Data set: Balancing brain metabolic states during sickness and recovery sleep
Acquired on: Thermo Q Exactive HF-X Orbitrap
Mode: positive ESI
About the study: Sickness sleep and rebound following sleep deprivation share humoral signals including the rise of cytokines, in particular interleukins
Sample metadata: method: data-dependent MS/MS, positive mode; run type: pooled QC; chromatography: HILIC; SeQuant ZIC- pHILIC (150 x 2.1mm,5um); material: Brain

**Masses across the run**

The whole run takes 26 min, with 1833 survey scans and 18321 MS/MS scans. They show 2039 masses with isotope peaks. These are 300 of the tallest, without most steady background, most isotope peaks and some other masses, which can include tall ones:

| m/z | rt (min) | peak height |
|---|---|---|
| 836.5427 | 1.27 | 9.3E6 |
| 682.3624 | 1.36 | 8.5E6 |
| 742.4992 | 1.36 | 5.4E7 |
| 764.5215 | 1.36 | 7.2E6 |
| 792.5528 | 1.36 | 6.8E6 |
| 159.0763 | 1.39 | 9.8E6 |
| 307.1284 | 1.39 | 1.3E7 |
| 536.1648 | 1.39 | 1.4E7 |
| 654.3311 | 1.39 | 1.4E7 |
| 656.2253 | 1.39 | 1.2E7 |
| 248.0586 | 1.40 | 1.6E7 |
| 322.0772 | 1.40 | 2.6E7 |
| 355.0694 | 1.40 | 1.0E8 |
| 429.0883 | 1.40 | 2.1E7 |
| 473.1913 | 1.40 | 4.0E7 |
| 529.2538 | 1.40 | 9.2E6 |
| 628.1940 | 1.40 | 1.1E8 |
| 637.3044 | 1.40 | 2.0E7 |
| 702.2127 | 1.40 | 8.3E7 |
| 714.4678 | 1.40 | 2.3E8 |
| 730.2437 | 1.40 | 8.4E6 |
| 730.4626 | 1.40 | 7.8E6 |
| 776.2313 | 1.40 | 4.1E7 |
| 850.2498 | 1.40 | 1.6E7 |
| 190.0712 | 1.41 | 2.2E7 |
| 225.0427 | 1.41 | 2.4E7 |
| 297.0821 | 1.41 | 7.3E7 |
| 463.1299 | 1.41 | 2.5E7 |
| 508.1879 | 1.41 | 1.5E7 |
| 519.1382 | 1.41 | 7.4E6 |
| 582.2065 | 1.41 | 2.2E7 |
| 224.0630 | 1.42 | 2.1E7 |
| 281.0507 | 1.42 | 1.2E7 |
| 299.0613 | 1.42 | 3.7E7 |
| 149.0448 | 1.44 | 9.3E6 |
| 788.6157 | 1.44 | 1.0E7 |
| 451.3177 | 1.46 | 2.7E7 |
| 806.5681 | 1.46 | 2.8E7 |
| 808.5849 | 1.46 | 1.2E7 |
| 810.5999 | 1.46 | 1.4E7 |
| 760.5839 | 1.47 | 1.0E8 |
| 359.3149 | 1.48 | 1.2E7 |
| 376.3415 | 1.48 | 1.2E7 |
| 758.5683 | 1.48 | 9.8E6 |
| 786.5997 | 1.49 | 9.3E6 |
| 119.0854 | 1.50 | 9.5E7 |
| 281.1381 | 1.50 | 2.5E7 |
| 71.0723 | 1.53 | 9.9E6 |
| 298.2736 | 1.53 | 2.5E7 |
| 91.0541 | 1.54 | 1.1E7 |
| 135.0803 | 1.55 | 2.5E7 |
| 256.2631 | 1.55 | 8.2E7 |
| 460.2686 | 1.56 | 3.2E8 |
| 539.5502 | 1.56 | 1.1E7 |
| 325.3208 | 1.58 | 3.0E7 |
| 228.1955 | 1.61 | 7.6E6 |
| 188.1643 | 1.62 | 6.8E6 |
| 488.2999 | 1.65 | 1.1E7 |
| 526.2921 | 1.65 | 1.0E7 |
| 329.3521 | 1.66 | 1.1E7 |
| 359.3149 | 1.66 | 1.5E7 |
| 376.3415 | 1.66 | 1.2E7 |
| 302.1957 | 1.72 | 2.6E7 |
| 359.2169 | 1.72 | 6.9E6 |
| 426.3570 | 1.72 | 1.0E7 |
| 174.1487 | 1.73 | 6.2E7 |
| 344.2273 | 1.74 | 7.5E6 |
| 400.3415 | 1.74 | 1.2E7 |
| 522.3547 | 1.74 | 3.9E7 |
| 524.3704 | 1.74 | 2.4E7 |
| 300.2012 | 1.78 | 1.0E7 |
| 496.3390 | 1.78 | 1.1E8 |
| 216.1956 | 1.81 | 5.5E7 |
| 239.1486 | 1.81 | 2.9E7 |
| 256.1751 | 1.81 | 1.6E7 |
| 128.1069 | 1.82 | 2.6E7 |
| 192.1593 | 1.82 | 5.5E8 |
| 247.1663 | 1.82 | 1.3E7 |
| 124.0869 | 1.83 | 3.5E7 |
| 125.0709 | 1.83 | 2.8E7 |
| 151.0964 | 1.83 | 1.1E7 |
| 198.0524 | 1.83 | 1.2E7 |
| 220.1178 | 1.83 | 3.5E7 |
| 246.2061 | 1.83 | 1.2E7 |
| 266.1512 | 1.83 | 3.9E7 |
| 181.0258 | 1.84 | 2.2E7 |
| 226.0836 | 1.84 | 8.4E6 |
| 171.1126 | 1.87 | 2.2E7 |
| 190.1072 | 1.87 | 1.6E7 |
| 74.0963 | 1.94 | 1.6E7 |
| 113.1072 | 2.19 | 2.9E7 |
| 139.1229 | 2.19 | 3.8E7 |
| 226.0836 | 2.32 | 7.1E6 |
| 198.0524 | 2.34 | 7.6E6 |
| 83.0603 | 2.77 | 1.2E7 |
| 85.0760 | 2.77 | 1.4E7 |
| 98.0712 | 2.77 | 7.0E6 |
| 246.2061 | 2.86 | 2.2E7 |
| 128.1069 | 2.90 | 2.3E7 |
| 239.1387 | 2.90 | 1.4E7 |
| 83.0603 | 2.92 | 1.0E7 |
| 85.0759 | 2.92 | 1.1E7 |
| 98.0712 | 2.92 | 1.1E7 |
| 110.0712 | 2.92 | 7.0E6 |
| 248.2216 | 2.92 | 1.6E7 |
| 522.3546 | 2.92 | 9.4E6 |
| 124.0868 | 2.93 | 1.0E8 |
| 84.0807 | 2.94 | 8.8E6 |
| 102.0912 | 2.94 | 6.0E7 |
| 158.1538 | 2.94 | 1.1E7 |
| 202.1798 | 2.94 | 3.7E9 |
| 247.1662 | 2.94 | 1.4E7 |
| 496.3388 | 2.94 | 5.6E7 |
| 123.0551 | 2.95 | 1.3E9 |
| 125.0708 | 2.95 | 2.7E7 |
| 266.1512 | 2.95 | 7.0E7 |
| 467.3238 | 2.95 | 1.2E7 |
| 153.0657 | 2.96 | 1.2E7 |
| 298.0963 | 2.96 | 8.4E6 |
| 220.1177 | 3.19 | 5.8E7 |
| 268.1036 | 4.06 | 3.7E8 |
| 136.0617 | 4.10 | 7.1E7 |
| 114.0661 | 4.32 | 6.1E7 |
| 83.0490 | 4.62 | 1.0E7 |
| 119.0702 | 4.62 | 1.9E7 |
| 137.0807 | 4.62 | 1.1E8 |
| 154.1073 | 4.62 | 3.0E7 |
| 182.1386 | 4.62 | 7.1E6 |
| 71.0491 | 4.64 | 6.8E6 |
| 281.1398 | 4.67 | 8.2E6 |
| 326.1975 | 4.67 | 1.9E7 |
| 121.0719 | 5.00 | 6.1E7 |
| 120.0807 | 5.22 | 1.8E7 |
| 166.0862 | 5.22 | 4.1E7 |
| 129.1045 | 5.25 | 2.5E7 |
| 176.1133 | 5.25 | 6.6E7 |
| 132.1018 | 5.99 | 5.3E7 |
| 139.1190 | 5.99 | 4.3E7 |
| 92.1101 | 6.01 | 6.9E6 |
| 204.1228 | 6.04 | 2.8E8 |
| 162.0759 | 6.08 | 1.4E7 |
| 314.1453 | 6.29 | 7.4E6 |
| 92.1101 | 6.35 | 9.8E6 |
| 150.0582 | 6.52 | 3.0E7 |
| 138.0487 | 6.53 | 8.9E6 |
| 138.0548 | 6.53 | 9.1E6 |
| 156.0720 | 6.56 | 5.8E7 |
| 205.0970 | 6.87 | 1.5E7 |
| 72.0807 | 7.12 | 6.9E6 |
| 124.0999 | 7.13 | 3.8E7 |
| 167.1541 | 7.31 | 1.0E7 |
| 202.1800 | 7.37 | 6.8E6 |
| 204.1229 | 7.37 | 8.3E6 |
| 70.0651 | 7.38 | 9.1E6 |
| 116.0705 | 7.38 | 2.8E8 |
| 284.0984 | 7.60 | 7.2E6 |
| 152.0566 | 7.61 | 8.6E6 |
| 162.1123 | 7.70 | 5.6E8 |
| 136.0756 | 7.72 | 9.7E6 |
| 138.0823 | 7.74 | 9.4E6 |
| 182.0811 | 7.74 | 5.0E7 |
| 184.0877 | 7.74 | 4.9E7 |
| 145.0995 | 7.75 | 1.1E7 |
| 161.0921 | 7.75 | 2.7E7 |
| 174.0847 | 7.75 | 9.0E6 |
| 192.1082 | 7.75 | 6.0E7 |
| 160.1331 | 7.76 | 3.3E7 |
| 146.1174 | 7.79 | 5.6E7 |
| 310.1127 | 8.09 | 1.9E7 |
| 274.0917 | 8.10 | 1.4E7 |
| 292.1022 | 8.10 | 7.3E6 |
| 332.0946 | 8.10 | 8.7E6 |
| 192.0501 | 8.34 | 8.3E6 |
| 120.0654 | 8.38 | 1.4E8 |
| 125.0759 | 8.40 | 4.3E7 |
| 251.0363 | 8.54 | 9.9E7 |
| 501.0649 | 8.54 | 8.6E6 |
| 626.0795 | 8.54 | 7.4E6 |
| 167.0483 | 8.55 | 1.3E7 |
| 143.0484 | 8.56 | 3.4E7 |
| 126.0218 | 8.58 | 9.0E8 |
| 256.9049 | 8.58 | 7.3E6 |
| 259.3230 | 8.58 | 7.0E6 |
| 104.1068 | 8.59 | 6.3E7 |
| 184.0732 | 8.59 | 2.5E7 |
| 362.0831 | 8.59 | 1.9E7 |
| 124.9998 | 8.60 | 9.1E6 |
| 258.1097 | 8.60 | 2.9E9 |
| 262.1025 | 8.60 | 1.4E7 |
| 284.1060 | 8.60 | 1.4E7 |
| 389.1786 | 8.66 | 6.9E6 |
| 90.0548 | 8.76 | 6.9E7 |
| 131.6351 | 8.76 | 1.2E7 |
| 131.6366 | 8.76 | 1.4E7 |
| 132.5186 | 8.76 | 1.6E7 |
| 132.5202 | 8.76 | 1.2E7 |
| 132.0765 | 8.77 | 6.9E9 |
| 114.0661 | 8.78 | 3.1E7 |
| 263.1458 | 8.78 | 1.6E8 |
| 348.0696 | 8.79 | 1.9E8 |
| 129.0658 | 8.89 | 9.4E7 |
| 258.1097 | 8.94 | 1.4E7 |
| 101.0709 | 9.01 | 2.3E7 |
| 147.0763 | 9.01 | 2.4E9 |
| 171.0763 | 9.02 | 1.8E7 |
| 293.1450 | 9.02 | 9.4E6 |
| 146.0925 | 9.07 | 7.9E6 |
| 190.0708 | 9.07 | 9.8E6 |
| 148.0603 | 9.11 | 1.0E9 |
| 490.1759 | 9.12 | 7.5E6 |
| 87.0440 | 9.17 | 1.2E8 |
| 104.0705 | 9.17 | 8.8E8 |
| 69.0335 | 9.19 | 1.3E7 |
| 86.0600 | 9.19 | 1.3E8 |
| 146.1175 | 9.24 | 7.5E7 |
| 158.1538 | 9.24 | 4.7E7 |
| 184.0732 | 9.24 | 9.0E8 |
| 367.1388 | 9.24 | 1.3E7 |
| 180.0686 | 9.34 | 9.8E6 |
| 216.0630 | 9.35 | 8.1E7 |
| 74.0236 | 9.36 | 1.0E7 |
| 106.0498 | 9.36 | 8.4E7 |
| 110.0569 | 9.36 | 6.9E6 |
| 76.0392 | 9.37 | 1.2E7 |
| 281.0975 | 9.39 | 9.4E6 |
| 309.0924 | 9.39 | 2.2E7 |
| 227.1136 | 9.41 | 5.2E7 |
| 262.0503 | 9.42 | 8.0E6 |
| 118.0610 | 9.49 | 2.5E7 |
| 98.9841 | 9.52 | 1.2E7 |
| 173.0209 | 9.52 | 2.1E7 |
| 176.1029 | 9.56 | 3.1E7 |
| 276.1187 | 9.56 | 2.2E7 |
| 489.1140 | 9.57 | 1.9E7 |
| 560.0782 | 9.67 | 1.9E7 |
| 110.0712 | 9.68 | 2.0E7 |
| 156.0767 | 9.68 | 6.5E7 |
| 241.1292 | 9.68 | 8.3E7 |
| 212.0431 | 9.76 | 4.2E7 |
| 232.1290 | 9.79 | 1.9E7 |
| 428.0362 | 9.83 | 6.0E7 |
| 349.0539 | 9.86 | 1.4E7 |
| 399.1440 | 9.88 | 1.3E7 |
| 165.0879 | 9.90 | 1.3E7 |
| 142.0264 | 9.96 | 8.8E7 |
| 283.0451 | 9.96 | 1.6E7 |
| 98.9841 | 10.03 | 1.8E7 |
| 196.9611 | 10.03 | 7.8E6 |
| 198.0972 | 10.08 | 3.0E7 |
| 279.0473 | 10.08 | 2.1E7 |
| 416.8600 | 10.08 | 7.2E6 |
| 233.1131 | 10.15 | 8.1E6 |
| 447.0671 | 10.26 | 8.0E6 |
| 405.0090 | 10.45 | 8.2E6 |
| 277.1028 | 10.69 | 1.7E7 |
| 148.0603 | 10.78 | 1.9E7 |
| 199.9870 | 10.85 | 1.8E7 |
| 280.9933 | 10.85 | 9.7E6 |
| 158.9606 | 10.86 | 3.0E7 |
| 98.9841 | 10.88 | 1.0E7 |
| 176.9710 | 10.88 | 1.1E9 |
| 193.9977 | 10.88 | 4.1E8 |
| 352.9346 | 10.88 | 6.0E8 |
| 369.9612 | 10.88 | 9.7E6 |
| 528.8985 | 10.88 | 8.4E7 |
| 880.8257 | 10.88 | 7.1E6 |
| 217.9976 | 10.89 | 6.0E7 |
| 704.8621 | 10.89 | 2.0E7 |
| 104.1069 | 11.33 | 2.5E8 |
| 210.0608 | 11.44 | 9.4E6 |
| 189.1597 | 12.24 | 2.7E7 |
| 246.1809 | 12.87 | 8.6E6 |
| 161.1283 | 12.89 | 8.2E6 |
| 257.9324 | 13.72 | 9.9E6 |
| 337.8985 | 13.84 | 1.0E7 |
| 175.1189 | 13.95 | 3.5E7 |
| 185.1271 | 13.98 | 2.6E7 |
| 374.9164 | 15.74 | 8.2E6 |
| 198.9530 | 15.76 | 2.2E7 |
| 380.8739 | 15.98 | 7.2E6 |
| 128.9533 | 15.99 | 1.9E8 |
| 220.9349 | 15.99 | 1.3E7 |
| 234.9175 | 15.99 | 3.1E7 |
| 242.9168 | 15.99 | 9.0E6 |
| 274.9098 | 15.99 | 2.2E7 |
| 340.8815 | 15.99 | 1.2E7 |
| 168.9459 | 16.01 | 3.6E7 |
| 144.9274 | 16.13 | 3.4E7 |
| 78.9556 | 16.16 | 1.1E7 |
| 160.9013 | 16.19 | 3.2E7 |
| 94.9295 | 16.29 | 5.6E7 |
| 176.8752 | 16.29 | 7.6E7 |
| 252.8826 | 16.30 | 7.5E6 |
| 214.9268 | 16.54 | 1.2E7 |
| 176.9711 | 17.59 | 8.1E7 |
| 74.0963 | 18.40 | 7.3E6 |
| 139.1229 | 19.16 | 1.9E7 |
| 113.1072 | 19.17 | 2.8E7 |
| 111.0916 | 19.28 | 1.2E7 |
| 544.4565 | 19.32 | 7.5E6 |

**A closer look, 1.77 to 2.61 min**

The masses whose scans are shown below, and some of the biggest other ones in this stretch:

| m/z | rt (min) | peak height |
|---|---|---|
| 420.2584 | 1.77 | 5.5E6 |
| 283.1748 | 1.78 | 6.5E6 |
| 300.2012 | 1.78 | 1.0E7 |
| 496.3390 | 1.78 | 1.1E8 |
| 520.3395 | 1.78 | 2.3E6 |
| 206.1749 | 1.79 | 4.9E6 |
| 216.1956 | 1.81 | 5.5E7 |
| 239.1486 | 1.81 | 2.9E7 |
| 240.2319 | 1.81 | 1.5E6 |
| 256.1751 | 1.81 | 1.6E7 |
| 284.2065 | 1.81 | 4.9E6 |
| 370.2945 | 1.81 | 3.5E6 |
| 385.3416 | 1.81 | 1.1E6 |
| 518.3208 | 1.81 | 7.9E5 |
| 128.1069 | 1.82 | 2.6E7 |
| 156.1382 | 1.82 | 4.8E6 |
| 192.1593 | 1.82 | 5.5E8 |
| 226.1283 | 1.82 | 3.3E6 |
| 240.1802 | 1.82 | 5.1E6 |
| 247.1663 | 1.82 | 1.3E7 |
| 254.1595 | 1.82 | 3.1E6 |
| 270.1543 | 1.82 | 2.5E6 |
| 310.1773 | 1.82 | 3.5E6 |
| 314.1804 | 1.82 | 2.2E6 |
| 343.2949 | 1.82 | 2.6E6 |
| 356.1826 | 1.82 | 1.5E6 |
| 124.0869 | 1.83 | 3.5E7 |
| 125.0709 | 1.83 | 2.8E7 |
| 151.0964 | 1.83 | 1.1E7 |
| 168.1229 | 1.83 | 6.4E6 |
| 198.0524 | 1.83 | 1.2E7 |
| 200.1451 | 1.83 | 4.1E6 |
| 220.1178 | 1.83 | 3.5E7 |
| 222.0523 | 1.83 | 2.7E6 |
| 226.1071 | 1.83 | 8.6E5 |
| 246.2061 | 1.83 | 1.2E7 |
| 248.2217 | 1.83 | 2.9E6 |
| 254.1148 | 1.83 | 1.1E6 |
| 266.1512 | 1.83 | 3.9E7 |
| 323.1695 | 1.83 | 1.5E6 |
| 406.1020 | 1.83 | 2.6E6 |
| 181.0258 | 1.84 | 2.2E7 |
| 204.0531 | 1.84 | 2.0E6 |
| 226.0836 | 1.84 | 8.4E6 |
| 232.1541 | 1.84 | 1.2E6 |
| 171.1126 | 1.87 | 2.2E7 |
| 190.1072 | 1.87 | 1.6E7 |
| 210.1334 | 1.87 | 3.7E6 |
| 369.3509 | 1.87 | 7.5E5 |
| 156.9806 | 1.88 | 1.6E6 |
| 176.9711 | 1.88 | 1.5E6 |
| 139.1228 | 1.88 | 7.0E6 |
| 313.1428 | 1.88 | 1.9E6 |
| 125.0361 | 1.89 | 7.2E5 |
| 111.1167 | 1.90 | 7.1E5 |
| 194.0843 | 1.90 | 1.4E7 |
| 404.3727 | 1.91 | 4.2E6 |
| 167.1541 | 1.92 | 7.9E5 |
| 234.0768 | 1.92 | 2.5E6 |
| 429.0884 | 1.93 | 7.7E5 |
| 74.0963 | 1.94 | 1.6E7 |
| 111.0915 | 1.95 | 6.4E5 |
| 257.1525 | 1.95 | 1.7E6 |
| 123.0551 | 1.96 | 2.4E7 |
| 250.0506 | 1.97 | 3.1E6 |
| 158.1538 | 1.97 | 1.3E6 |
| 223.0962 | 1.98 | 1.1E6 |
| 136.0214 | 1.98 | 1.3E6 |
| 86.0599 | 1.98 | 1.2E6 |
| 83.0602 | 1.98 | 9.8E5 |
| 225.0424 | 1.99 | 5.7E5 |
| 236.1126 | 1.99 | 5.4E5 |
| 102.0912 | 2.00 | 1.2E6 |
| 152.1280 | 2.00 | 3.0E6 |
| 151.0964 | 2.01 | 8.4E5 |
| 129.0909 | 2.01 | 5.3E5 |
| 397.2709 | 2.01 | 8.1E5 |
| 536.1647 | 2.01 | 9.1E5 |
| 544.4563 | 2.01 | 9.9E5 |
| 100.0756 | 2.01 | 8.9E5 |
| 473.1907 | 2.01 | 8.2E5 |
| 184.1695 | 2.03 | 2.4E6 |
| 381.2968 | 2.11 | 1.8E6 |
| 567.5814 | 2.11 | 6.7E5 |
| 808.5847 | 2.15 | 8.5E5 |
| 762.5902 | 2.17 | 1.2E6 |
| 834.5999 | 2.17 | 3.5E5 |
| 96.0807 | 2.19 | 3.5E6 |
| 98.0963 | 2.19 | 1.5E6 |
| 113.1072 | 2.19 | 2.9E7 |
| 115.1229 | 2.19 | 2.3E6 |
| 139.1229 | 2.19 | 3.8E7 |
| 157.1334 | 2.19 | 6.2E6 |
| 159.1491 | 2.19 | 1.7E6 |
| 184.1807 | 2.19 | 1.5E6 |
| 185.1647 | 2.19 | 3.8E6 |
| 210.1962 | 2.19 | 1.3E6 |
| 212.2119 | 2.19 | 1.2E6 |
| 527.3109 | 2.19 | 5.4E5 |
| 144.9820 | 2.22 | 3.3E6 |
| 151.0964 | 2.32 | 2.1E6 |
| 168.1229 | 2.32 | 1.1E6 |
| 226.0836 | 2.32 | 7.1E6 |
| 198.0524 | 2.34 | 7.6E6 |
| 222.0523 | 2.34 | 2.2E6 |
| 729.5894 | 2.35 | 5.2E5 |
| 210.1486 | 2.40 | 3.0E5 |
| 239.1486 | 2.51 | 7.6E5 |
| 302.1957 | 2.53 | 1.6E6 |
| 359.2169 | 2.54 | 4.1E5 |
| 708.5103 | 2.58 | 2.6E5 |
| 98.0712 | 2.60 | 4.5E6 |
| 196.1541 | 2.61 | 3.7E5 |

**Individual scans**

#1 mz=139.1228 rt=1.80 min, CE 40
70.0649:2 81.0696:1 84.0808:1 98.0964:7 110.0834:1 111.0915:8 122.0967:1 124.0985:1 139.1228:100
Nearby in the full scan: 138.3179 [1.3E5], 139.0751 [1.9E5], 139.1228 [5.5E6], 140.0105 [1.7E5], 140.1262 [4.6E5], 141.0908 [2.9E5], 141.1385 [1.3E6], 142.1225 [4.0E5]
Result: Composition C8H15N2+; not identified further.
Peak assignments: 70.0649 = C4H8N+ (loss of C4H7N); 81.0696 = C6H9+ (loss of C2H6N2); 84.0808 = C5H10N+ (loss of C3H5N); 98.0964 = C6H12N+ (loss of C2H3N); 111.0915 = C6H11N2+ (loss of C2H4); 122.0967 = C8H12N+ (loss of NH3); 139.1228 = precursor

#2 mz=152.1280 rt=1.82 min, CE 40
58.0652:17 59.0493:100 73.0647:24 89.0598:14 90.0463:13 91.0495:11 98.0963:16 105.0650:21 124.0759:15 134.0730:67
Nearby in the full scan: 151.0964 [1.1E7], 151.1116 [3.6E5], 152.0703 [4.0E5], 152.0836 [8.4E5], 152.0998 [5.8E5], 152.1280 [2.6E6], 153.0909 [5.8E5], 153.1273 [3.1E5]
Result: Tentative composition C6H18NO3+. This spectrum alone may not be enough to confirm it. The spectrum may be mixed.
Peak assignments: 59.0493 = C3H7O+; 73.0647 = C4H9O+; 89.0598 = C4H9O2+

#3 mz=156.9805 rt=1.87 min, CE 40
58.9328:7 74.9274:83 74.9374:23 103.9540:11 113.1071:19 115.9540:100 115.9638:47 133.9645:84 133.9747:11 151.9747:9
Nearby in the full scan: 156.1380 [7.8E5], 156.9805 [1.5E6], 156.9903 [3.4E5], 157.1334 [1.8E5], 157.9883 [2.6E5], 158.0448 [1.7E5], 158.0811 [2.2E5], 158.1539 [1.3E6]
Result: No formula scored well. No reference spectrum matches.

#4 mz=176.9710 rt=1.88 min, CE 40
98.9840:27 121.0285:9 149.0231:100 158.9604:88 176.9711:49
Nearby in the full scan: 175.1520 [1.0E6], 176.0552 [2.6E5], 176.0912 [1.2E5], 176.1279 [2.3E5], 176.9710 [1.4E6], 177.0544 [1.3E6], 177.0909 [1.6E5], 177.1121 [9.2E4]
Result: Tentative composition CH7O6P2+. Another ion of the same compound would help confirm this. The spectrum may be mixed.

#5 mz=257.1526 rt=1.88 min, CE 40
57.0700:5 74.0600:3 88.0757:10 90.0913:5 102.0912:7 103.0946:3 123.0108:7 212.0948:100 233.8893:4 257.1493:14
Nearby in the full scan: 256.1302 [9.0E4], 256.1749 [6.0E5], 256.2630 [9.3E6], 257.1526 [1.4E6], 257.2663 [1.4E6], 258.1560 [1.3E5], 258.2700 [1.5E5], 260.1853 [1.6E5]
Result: Mass differences fit C2H7N to 212.0948. Low-mass fragments fit 90.0913 C4H12NO+. No formula scored well. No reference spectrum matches. The spectrum may be mixed.

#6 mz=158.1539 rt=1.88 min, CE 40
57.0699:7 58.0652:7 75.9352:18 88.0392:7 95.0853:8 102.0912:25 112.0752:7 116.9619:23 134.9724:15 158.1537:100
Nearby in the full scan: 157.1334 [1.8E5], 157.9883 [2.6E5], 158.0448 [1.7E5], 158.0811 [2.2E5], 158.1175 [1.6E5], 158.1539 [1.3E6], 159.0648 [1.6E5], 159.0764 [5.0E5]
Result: Tentative composition C9H20NO+.

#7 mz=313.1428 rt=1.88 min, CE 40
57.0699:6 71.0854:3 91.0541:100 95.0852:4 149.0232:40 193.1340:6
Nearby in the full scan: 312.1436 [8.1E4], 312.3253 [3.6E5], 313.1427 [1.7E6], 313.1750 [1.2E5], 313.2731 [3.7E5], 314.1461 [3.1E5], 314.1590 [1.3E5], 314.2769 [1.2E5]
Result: [M+H]+ of C19H20O4: Benzyl butyl phthalate, CCCCOC(=O)c1ccccc1C(=O)OCc1ccccc1, or an isomer much like it. Class: Benzene and substituted derivatives.
Peak assignments: 57.0699 = C4H9+; 91.0541 = C7H7+; 149.0232 = C8H5O3+

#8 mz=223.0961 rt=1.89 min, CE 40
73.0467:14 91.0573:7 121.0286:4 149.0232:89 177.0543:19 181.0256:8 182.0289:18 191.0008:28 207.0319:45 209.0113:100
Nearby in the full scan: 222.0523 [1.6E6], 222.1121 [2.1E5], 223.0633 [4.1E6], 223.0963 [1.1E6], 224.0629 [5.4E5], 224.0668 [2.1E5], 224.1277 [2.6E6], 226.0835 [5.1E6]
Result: Composition C12H15O4+; not identified further. The spectrum may be mixed.

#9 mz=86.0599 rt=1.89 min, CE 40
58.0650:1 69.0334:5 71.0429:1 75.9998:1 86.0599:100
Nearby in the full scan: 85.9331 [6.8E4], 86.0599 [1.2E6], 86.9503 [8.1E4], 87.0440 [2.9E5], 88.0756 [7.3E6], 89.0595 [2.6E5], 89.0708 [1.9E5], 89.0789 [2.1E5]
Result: Composition C4H8NO+; not identified further.
Peak assignments: 58.0650 = C3H8N+ (loss of CO); 69.0334 = C4H5O+ (loss of NH3); 86.0599 = precursor

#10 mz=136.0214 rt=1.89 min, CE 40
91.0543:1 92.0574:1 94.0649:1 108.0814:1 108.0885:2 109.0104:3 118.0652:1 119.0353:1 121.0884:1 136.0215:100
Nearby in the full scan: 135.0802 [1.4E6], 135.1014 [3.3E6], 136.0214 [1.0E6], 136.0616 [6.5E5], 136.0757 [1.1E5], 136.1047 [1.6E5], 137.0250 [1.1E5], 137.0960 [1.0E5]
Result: Tentative composition C7H6NS+. The spectrum may be mixed.

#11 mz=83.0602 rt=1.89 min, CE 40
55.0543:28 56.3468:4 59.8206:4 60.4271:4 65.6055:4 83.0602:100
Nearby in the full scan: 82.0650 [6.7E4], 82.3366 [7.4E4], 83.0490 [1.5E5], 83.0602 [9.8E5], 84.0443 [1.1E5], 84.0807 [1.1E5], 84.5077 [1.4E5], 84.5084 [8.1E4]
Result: Composition C4H7N2+; not identified further. Another ion of the same compound would help confirm this.

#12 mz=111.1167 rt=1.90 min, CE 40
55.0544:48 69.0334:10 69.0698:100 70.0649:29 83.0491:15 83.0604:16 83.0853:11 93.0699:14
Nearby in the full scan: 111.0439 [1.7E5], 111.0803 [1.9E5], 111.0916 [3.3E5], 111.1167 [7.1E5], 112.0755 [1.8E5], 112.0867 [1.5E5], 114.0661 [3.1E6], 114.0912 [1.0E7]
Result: Mass differences fit C3H6 to 69.0698, C4H8 to 55.0544. Low-mass fragments fit 83.0853 C6H11+, 69.0698 C5H9+, 55.0544 C4H7+. No formula scored well. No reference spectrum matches. The spectrum may be mixed.

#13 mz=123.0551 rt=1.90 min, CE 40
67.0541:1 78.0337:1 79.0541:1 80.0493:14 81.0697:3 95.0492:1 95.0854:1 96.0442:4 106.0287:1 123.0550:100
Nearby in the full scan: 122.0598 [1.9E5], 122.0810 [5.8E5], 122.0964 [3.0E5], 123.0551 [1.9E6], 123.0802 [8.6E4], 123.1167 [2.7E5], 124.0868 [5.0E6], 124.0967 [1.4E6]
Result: Likely Nicotinamide, NC(=O)c1cccnc1 or a close isomer (C6H6N2O, [M+H]+). Class: Pyridines and derivatives.
Possible structures for C6H6N2O [M+H]+ (probability): Nicotinamide, NC(=O)c1cccnc1 46%; something else 54%
Peak assignments: 67.0541 = C5H7+ (loss of CN2O); 78.0337 = C5H4N+ (loss of CH3NO); 80.0493 = C5H6N+ (loss of HNCO); 96.0442 = C5H6NO+ (loss of HCN); 106.0287 = C6H4NO+ (loss of NH3); 123.0550 = precursor

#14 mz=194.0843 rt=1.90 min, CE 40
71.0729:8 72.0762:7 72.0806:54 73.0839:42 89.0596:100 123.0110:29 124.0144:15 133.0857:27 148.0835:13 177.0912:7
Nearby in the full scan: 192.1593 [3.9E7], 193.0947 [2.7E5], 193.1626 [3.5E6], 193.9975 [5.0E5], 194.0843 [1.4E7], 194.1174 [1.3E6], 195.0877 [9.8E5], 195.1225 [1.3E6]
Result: Tentative composition C7H16NO3S+.
Peak assignments: 72.0806 = C4H10N+; 89.0596 = C4H9O2+; 123.0110 = C3H7O3S+ (loss of C4H9N); 133.0857 = C6H13O3+ (loss of CH3NS)

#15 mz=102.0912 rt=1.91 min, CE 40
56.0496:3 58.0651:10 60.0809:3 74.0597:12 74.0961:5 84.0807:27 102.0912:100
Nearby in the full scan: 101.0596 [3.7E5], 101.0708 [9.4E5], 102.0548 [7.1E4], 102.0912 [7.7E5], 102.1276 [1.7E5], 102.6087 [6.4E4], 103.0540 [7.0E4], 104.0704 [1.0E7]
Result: Composition C5H12NO+; not identified further.
Peak assignments: 56.0496 = C3H6N+ (loss of C2H6O); 58.0651 = C3H8N+ (loss of C2H4O); 60.0809 = C3H10N+ (loss of C2H2O); 74.0597 = C3H8NO+ (loss of C2H4); 74.0961 = C4H12N+ (loss of CO); 84.0807 = C5H10N+ (loss of H2O); 102.0912 = precursor

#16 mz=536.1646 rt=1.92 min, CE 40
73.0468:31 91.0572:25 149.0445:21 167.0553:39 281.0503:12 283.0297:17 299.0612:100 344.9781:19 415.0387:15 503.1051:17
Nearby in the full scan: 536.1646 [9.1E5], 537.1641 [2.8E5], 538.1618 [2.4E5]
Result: Low-mass fragments fit 149.0445 C5H9O5+. No formula scored well. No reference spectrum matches.

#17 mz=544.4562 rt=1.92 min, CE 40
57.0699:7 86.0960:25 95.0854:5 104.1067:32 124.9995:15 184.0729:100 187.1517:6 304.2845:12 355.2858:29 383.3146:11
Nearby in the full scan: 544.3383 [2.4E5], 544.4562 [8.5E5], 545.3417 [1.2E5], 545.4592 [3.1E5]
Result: Low-mass fragments fit 104.1067 C5H14NO+, 95.0854 C7H11+, 86.0960 C5H12N+, 57.0699 C4H9+. Often a marker: 104.1067 (choline); isomers are possible. No formula scored well. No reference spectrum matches.

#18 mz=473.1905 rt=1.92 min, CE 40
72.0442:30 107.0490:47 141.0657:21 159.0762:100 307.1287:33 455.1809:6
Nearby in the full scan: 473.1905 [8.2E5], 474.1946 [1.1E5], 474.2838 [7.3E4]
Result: C24H29N2O8+; most likely C24H28N2O8 as [M+H]+. No structure assigned.
Possible structures for C24H28N2O8 [M+H]+ (probability): O=C(CCc1ccc(O)cc1)OCCNC(=O)C(=O)NCCOC(=O)CCc1ccc(O)cc1 (in silico) 20%; something else 80%
Peak assignments: 72.0442 = C3H6NO+; 107.0490 = C7H7O+; 141.0657 = C6H9N2O2+; 159.0762 = C6H11N2O3+; 307.1287 = C15H19N2O5+; 455.1809 = C24H27N2O7+ (loss of H2O)

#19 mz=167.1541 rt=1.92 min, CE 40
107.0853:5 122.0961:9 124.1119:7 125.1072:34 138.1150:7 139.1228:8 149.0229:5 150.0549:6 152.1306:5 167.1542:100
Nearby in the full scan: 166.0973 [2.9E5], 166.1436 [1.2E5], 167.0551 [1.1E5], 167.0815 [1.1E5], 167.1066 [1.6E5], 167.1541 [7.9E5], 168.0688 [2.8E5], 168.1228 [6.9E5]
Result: Composition C10H19N2+; not identified further.
Peak assignments: 107.0853 = C8H11+ (loss of C2H8N2); 122.0961 = C8H12N+ (loss of C2H7N); 124.1119 = C8H14N+ (loss of C2H5N); 125.1072 = C7H13N2+ (loss of C3H6); 139.1228 = C8H15N2+ (loss of C2H4); 167.1542 = precursor

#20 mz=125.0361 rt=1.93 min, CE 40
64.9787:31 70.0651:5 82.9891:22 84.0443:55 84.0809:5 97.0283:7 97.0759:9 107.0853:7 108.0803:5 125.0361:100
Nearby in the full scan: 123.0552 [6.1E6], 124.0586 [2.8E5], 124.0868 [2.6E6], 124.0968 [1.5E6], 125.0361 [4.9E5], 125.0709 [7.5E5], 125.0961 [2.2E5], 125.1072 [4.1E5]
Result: Mass differences fit C3H6 to 82.9891. Low-mass fragments fit 97.0283 C5H5O2+. No formula scored well. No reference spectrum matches. The spectrum may be mixed.

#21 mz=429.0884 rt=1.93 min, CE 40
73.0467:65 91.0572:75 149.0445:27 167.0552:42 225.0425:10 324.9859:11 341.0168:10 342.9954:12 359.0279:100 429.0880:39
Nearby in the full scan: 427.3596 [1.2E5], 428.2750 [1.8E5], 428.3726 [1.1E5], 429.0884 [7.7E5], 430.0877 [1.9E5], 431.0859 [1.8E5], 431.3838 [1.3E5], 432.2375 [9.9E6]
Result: Likely siloxane background ion.

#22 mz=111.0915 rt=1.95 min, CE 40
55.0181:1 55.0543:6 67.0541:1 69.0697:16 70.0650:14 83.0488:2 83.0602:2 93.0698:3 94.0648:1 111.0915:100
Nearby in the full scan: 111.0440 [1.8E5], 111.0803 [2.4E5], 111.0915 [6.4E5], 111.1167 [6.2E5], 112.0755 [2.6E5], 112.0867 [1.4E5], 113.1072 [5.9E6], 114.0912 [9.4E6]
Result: Composition C6H11N2+; not identified further.
Peak assignments: 55.0543 = C4H7+ (loss of C2H4N2); 67.0541 = C5H7+ (loss of CH4N2); 69.0697 = C5H9+ (loss of CH2N2); 70.0650 = C4H8N+ (loss of C2H3N); 83.0602 = C4H7N2+ (loss of C2H4); 94.0648 = C6H8N+ (loss of NH3); 111.0915 = precursor

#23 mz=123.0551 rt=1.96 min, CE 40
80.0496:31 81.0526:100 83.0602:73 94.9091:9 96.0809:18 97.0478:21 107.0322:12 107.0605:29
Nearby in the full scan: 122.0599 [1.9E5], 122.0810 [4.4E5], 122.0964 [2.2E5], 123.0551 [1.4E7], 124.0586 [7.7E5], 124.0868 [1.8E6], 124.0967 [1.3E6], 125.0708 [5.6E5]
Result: C6H7N2O+; most likely C6H6N2O as [M+H]+. No structure assigned. Much of the strong signal is not assigned to this ion.

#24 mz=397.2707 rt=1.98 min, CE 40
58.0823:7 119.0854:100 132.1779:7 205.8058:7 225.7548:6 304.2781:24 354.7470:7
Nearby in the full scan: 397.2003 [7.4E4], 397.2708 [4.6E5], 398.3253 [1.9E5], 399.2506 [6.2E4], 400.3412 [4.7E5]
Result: Tentative composition C21H42KO4+. Another ion of the same compound would help confirm this.
Peak assignments: 119.0854 = C9H11+

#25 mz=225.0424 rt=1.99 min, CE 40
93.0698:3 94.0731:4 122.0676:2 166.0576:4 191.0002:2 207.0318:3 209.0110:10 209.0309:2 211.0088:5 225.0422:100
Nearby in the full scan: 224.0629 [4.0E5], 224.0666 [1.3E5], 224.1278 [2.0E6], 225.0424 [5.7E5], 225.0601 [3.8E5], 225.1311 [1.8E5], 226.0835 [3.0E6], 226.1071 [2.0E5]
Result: Mass differences fit H2O to 207.0318. Low-mass fragments fit 93.0698 C7H9+. No formula scored well. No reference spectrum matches. The spectrum may be mixed.

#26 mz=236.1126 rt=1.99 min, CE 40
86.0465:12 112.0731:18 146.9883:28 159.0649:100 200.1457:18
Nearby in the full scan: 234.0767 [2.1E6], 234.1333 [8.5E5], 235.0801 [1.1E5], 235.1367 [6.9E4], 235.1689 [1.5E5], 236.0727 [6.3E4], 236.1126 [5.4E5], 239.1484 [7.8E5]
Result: Tentatively triacetin, CC(=O)OCC(COC(C)=O)OC(C)=O or a related isomer (C9H14O6, [M+NH4]+).
Possible structures for C9H14O6 [M+NH4]+ (probability): triacetin, CC(=O)OCC(COC(C)=O)OC(C)=O 48%; something else 52%
Peak assignments: 159.0649 = C7H11O4+ (loss of C2H7NO2)

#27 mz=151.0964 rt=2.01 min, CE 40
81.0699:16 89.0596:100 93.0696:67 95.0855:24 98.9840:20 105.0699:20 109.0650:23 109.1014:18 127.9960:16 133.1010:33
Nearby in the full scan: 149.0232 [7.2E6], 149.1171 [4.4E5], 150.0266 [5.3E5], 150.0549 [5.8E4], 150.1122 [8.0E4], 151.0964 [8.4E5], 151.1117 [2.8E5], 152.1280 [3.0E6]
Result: C6H15O4+; most likely C6H14O4 as [M+H]+. No structure assigned. Much of the strong signal is not assigned to this ion.

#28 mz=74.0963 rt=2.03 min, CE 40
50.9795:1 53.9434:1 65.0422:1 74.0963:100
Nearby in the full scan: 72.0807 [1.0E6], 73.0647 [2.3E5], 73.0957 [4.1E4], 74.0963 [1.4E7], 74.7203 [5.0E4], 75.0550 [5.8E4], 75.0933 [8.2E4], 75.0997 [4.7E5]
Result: Composition C4H12N+; not identified further.

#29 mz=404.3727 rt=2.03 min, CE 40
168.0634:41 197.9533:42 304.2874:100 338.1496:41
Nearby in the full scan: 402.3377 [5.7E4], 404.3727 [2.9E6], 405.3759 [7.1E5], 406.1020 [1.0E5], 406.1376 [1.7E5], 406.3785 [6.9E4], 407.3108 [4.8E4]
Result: Tentative composition C23H50NO4+. A better scan would help confirm this. Much of the strong signal is not assigned to this ion.

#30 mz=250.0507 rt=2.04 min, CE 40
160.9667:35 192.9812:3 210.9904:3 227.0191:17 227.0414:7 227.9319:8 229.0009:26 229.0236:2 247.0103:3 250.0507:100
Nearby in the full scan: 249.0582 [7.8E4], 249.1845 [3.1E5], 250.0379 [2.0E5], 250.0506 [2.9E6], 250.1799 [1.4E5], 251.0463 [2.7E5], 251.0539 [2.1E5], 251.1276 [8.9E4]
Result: Tentative composition C7H17KNO4S+. Another ion of the same compound would help confirm this.

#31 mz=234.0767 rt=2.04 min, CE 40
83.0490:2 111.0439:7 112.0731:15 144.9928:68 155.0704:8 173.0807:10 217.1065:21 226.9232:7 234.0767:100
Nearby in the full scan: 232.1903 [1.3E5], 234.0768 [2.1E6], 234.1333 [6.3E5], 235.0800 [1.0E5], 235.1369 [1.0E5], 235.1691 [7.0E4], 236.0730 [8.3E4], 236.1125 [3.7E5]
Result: C7H17NNaO4S+; most likely C7H17NO4S as [M+Na]+. No structure assigned. Class: Organic sulfonic acids and derivatives.
Possible structures for C7H17NO4S [M+Na]+ (probability): C[N+](C)(CCO)CCCS(=O)(=O)[O-] 35%; something else 65%
Peak assignments: 111.0439 = C6H7O2+; 112.0731 = C4H11NNaO+; 144.9928 = C3H6NaO3S+ (loss of C4H11NO); 234.0767 = precursor

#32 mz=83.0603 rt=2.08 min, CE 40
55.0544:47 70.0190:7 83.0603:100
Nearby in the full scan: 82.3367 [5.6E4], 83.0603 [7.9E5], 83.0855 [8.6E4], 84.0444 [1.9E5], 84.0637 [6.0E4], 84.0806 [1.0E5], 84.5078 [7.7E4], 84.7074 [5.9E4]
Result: Composition C4H7N2+; not identified further. Another ion of the same compound would help confirm this.

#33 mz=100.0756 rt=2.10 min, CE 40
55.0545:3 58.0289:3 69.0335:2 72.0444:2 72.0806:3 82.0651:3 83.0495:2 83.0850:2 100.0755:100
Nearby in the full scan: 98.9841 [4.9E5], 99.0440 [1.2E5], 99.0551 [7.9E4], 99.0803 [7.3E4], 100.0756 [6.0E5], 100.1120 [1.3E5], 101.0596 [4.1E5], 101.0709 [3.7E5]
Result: Composition C5H10NO+; not identified further.
Peak assignments: 55.0545 = C4H7+ (loss of CH3NO); 58.0289 = C2H4NO+ (loss of C3H6); 69.0335 = C4H5O+ (loss of CH5N); 72.0444 = C3H6NO+ (loss of C2H4); 72.0806 = C4H10N+ (loss of CO); 82.0651 = C5H8N+ (loss of H2O); 83.0495 = C5H7O+ (loss of NH3); 100.0755 = precursor

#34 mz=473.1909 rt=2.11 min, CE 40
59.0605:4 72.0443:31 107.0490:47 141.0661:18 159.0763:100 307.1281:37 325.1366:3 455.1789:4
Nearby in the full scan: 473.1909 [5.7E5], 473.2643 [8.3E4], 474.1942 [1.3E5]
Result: C24H29N2O8+; most likely C24H28N2O8 as [M+H]+. No structure assigned.
Possible structures for C24H28N2O8 [M+H]+ (probability): O=C(CCc1ccc(O)cc1)OCCNC(=O)C(=O)NCCOC(=O)CCc1ccc(O)cc1 (in silico) 20%; something else 80%
Peak assignments: 72.0443 = C3H6NO+; 107.0490 = C7H7O+; 141.0661 = C6H9N2O2+; 159.0763 = C6H11N2O3+; 307.1281 = C15H19N2O5+

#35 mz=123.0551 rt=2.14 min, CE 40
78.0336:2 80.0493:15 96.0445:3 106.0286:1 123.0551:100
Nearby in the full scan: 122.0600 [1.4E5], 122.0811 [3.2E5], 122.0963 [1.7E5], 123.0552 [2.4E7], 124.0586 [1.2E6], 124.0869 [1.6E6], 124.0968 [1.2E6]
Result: Likely Nicotinamide, NC(=O)c1cccnc1 (C6H6N2O, [M+H]+). Class: Pyridines and derivatives.
Possible structures for C6H6N2O [M+H]+ (probability): Nicotinamide, NC(=O)c1cccnc1 71%; something else 29%
Peak assignments: 78.0336 = C5H4N+ (loss of CH3NO); 80.0493 = C5H6N+ (loss of HNCO); 96.0445 = C5H6NO+ (loss of HCN); 106.0286 = C6H4NO+ (loss of NH3); 123.0551 = precursor

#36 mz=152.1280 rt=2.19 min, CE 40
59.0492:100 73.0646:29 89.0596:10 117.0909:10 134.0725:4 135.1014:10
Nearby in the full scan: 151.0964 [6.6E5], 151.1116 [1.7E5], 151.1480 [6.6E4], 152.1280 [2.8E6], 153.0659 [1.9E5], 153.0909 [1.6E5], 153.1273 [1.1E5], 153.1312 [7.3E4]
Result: C6H18NO3+; most likely C6H14O3 as [M+NH4]+. No structure assigned. Class: Organooxygen compounds.
Peak assignments: 59.0492 = C3H7O+; 73.0646 = C4H9O+; 89.0596 = C4H9O2+; 117.0909 = C6H13O2+ (loss of H2O + NH3); 135.1014 = C6H15O3+ (loss of NH3)

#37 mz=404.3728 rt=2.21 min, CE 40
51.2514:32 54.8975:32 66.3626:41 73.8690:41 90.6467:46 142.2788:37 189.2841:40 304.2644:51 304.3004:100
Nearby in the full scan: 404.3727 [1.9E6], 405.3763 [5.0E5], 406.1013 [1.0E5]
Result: Tentative composition C23H50NO4+. Much of the strong signal is not assigned to this ion.

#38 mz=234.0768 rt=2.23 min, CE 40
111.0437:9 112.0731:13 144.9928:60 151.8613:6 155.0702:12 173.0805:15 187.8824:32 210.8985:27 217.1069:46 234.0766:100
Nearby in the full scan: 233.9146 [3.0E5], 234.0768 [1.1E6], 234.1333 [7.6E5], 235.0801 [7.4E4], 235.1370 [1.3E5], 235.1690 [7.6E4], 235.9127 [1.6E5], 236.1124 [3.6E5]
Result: C7H17NNaO4S+; most likely C7H17NO4S as [M+Na]+. No structure assigned.

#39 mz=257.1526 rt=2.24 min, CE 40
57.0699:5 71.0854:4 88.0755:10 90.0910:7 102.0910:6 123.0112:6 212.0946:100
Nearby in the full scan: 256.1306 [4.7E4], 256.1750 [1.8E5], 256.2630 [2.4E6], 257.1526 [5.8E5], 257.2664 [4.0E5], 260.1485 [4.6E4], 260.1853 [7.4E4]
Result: Mass differences fit C2H7N to 212.0946. Low-mass fragments fit 90.0910 C4H12NO+. No formula scored well. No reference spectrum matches.

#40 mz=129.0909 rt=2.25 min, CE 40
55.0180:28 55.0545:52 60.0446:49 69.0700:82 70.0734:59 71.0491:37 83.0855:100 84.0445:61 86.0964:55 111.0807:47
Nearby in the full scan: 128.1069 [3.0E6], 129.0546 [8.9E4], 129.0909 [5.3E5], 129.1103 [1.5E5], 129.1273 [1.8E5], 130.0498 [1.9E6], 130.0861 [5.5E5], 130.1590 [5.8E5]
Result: Mass differences fit H2O to 111.0807, CH2O2 to 83.0855, C2H4O2 to 69.0700. Low-mass fragments fit 111.0807 C7H11O+, 84.0445 C4H6NO+, 83.0855 C6H11+, 71.0491 C4H7O+, 69.0700 C5H9+, 60.0446 C2H6NO+, 55.0545 C4H7+, 55.0180 C3H3O+. Often a marker: 84.0445 (glutamate or glutamine fragment); isomers are possible. No formula scored well. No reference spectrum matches. The spectrum may be mixed.

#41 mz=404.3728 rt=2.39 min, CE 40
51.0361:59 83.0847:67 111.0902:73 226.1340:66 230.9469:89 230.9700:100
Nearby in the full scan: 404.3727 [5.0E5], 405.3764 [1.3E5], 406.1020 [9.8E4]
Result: Tentative composition C23H50NO4+. A better scan would help confirm this. Much of the strong signal is not assigned to this ion.

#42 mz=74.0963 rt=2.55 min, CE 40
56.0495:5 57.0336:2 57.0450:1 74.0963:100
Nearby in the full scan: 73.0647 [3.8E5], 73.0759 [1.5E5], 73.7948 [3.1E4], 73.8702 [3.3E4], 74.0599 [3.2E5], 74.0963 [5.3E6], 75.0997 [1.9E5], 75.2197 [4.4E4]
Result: Composition C4H12N+; not identified further. A better scan would help confirm this.

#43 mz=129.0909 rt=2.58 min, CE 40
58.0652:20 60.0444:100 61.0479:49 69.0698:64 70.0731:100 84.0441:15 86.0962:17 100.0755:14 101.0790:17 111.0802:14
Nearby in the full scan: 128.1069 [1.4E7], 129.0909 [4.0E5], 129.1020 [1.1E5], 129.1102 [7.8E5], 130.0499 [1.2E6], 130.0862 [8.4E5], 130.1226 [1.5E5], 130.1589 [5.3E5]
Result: Mass differences fit C2H4O2 to 69.0698. Low-mass fragments fit 111.0802 C7H11O+, 100.0755 C5H10NO+, 84.0441 C4H6NO+, 69.0698 C5H9+, 60.0444 C2H6NO+, 58.0652 C3H8N+. Often a marker: 84.0441 (glutamate or glutamine fragment); isomers are possible. No formula scored well. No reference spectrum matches. The spectrum may be mixed.

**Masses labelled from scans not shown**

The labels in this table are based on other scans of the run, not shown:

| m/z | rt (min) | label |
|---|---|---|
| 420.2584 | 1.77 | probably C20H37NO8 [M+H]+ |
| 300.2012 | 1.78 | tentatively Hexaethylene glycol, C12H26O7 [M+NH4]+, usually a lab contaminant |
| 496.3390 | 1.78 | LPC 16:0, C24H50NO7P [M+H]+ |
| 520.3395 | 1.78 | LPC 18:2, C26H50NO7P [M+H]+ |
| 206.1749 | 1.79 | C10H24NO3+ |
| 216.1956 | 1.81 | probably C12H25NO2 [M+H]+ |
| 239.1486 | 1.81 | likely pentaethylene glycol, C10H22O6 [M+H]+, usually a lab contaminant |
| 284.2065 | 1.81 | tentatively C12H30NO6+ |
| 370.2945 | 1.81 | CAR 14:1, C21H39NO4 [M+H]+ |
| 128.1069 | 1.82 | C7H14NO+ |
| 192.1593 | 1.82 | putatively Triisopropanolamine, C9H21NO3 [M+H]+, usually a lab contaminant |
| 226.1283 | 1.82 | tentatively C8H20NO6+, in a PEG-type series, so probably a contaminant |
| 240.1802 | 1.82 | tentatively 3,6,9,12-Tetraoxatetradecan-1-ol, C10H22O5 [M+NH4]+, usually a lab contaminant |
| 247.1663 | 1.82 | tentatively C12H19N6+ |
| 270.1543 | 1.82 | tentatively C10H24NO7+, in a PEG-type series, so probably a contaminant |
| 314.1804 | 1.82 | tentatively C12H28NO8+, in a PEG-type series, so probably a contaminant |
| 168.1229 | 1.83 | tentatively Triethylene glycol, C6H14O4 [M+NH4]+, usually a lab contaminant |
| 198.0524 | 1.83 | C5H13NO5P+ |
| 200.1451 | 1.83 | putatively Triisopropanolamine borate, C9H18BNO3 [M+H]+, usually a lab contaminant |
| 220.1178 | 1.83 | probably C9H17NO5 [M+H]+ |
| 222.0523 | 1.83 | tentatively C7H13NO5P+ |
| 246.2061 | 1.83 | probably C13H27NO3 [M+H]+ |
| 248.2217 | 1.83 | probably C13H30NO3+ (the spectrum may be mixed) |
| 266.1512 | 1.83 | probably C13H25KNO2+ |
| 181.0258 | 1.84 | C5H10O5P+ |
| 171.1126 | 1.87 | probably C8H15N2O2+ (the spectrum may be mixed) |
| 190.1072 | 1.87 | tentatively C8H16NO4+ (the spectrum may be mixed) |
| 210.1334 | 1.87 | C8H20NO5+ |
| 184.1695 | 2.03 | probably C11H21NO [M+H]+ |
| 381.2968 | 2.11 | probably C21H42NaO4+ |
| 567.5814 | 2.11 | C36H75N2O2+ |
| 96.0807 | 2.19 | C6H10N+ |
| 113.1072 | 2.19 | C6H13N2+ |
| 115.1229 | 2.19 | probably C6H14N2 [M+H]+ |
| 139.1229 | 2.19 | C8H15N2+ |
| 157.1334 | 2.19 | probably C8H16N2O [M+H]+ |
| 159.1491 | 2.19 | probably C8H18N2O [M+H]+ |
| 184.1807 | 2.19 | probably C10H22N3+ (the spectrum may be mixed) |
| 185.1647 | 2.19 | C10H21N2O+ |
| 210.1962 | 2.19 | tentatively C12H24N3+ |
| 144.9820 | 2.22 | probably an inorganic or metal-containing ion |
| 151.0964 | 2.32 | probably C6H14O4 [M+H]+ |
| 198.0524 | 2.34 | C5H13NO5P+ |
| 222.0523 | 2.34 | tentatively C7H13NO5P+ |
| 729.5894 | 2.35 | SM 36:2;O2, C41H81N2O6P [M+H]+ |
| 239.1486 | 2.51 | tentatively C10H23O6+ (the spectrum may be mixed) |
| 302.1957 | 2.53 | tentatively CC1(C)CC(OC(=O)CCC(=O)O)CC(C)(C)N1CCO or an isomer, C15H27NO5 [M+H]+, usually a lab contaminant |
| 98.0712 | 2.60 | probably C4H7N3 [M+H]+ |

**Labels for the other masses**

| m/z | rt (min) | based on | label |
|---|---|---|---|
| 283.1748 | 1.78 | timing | probably [M+H]+ of the molecule that gives 300.2012 (tentatively Hexaethylene glycol), usually a lab contaminant |
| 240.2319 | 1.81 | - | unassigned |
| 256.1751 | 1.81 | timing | probably [M+NH4]+ of the molecule that gives 239.1486 (likely pentaethylene glycol), usually a lab contaminant |
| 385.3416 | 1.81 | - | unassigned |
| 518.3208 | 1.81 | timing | probably [M+Na]+ of the molecule that gives 496.3390 (LPC 16:0) |
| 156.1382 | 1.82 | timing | probably [M+H-2H2O]+ of the molecule that gives 192.1593 (putatively Triisopropanolamine), usually a lab contaminant |
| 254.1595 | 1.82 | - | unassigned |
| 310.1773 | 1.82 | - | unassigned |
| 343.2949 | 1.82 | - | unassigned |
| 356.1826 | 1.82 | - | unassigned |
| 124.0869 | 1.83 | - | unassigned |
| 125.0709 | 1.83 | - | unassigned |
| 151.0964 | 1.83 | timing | probably [M+H]+ of the molecule that gives 168.1229 (tentatively Triethylene glycol), usually a lab contaminant |
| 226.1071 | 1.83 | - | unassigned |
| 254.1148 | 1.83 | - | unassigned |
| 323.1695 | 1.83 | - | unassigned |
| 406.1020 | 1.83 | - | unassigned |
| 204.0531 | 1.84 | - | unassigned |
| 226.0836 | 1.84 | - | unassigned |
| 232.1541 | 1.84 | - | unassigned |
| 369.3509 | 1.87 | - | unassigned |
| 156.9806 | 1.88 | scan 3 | unassigned |
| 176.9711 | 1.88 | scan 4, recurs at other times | tentatively CH7O6P2+ (the spectrum may be mixed) (perhaps background, or a peak's tail) |
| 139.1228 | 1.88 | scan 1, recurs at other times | C8H15N2+ (perhaps background, or a peak's tail) |
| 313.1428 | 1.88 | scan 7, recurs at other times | Benzyl butyl phthalate or an isomer, C19H20O4 [M+H]+, usually a lab contaminant (perhaps background, or a peak's tail) |
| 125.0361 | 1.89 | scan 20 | unassigned |
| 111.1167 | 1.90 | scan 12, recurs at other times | unassigned (perhaps background, or a peak's tail) |
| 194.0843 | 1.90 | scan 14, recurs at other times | tentatively C7H16NO3S+ (perhaps background, or a peak's tail) |
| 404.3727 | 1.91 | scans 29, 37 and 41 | tentatively C23H50NO4+ (the spectrum may be mixed) |
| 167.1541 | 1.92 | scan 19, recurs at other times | C10H19N2+ (perhaps background, or a peak's tail) |
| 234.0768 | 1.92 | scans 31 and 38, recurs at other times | probably C7H17NO4S [M+Na]+ (perhaps background, or a peak's tail) |
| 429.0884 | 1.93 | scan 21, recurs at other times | probably a siloxane background ion (perhaps background, or a peak's tail) |
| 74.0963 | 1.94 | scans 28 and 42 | probably C4H12N+ |
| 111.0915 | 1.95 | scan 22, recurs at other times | C6H11N2+ (perhaps background, or a peak's tail) |
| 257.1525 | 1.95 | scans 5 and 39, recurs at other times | unassigned (perhaps background, or a peak's tail) |
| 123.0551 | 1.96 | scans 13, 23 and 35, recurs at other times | likely Nicotinamide or an isomer, C6H6N2O [M+H]+ (perhaps background, or a peak's tail) |
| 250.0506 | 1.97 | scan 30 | tentatively C7H17KNO4S+ |
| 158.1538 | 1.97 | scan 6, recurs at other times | tentatively C9H20NO+ (perhaps background, or a peak's tail) |
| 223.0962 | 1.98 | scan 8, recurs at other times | probably C12H15O4+ (the spectrum may be mixed) (perhaps background, or a peak's tail) |
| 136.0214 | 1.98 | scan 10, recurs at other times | tentatively C7H6NS+ (the spectrum may be mixed) (perhaps background, or a peak's tail) |
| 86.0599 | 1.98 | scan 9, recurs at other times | C4H8NO+ (perhaps background, or a peak's tail) |
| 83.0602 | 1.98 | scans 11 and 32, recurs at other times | probably C4H7N2+ (perhaps background, or a peak's tail) |
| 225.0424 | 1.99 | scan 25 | unassigned |
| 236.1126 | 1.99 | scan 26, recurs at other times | tentatively triacetin or an isomer, C9H14O6 [M+NH4]+ (perhaps background, or a peak's tail) |
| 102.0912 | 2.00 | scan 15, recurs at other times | C5H12NO+ (perhaps background, or a peak's tail) |
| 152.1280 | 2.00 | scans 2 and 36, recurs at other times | probably C6H14O3 [M+NH4]+ (perhaps background, or a peak's tail) |
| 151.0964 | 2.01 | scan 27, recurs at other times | probably C6H14O4 [M+H]+ (the spectrum may be mixed) (perhaps background, or a peak's tail) |
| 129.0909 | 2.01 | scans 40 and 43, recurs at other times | unassigned (perhaps background, or a peak's tail) |
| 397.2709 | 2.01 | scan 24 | tentatively C21H42KO4+ |
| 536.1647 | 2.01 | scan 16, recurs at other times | unassigned (perhaps background, or a peak's tail) |
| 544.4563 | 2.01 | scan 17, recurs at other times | unassigned (perhaps background, or a peak's tail) |
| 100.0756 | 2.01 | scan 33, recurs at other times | C5H10NO+ (perhaps background, or a peak's tail) |
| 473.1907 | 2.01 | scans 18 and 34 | probably C24H28N2O8 [M+H]+ |
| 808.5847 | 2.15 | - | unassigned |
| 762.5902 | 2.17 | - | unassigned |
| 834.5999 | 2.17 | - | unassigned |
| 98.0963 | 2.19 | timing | probably [M+H-NH3]+ of the molecule that gives 115.1229 (C6H14N2) |
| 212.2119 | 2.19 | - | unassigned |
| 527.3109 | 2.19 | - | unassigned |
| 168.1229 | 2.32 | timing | probably [M+NH4]+ of the molecule that gives 151.0964 (C6H14O4) |
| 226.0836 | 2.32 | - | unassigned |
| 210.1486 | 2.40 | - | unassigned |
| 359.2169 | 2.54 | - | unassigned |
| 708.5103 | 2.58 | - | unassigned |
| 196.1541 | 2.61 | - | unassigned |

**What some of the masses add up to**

- At 1.78 min, 2 masses probably come from one molecule, LPC 16:0 (C24H50NO7P): 496.3390 [M+H]+ and 518.3208 [M+Na]+.
- At 1.78 min, 2 masses probably come from one molecule, tentatively Hexaethylene glycol (C12H26O7), usually a lab contaminant: 300.2012 [M+NH4]+ and 283.1748 [M+H]+.
- At 1.81 min, 2 masses probably come from one molecule, likely pentaethylene glycol (C10H22O6), usually a lab contaminant: 239.1486 [M+H]+ and 256.1751 [M+NH4]+.
- At 1.82 min, 2 masses probably come from one molecule, putatively Triisopropanolamine (C9H21NO3), usually a lab contaminant: 192.1593 [M+H]+ and 156.1382 [M+H-2H2O]+.
- At 1.83 min, 2 masses probably come from one molecule, tentatively Triethylene glycol (C6H14O4), usually a lab contaminant: 168.1229 [M+NH4]+ and 151.0964 [M+H]+.
- At 2.19 min, 2 masses probably come from one molecule, C6H14N2: 115.1229 [M+H]+ and 98.0963 [M+H-NH3]+.
- At 2.32 min, 2 masses probably come from one molecule, C6H14O4: 151.0964 [M+H]+ and 168.1229 [M+NH4]+.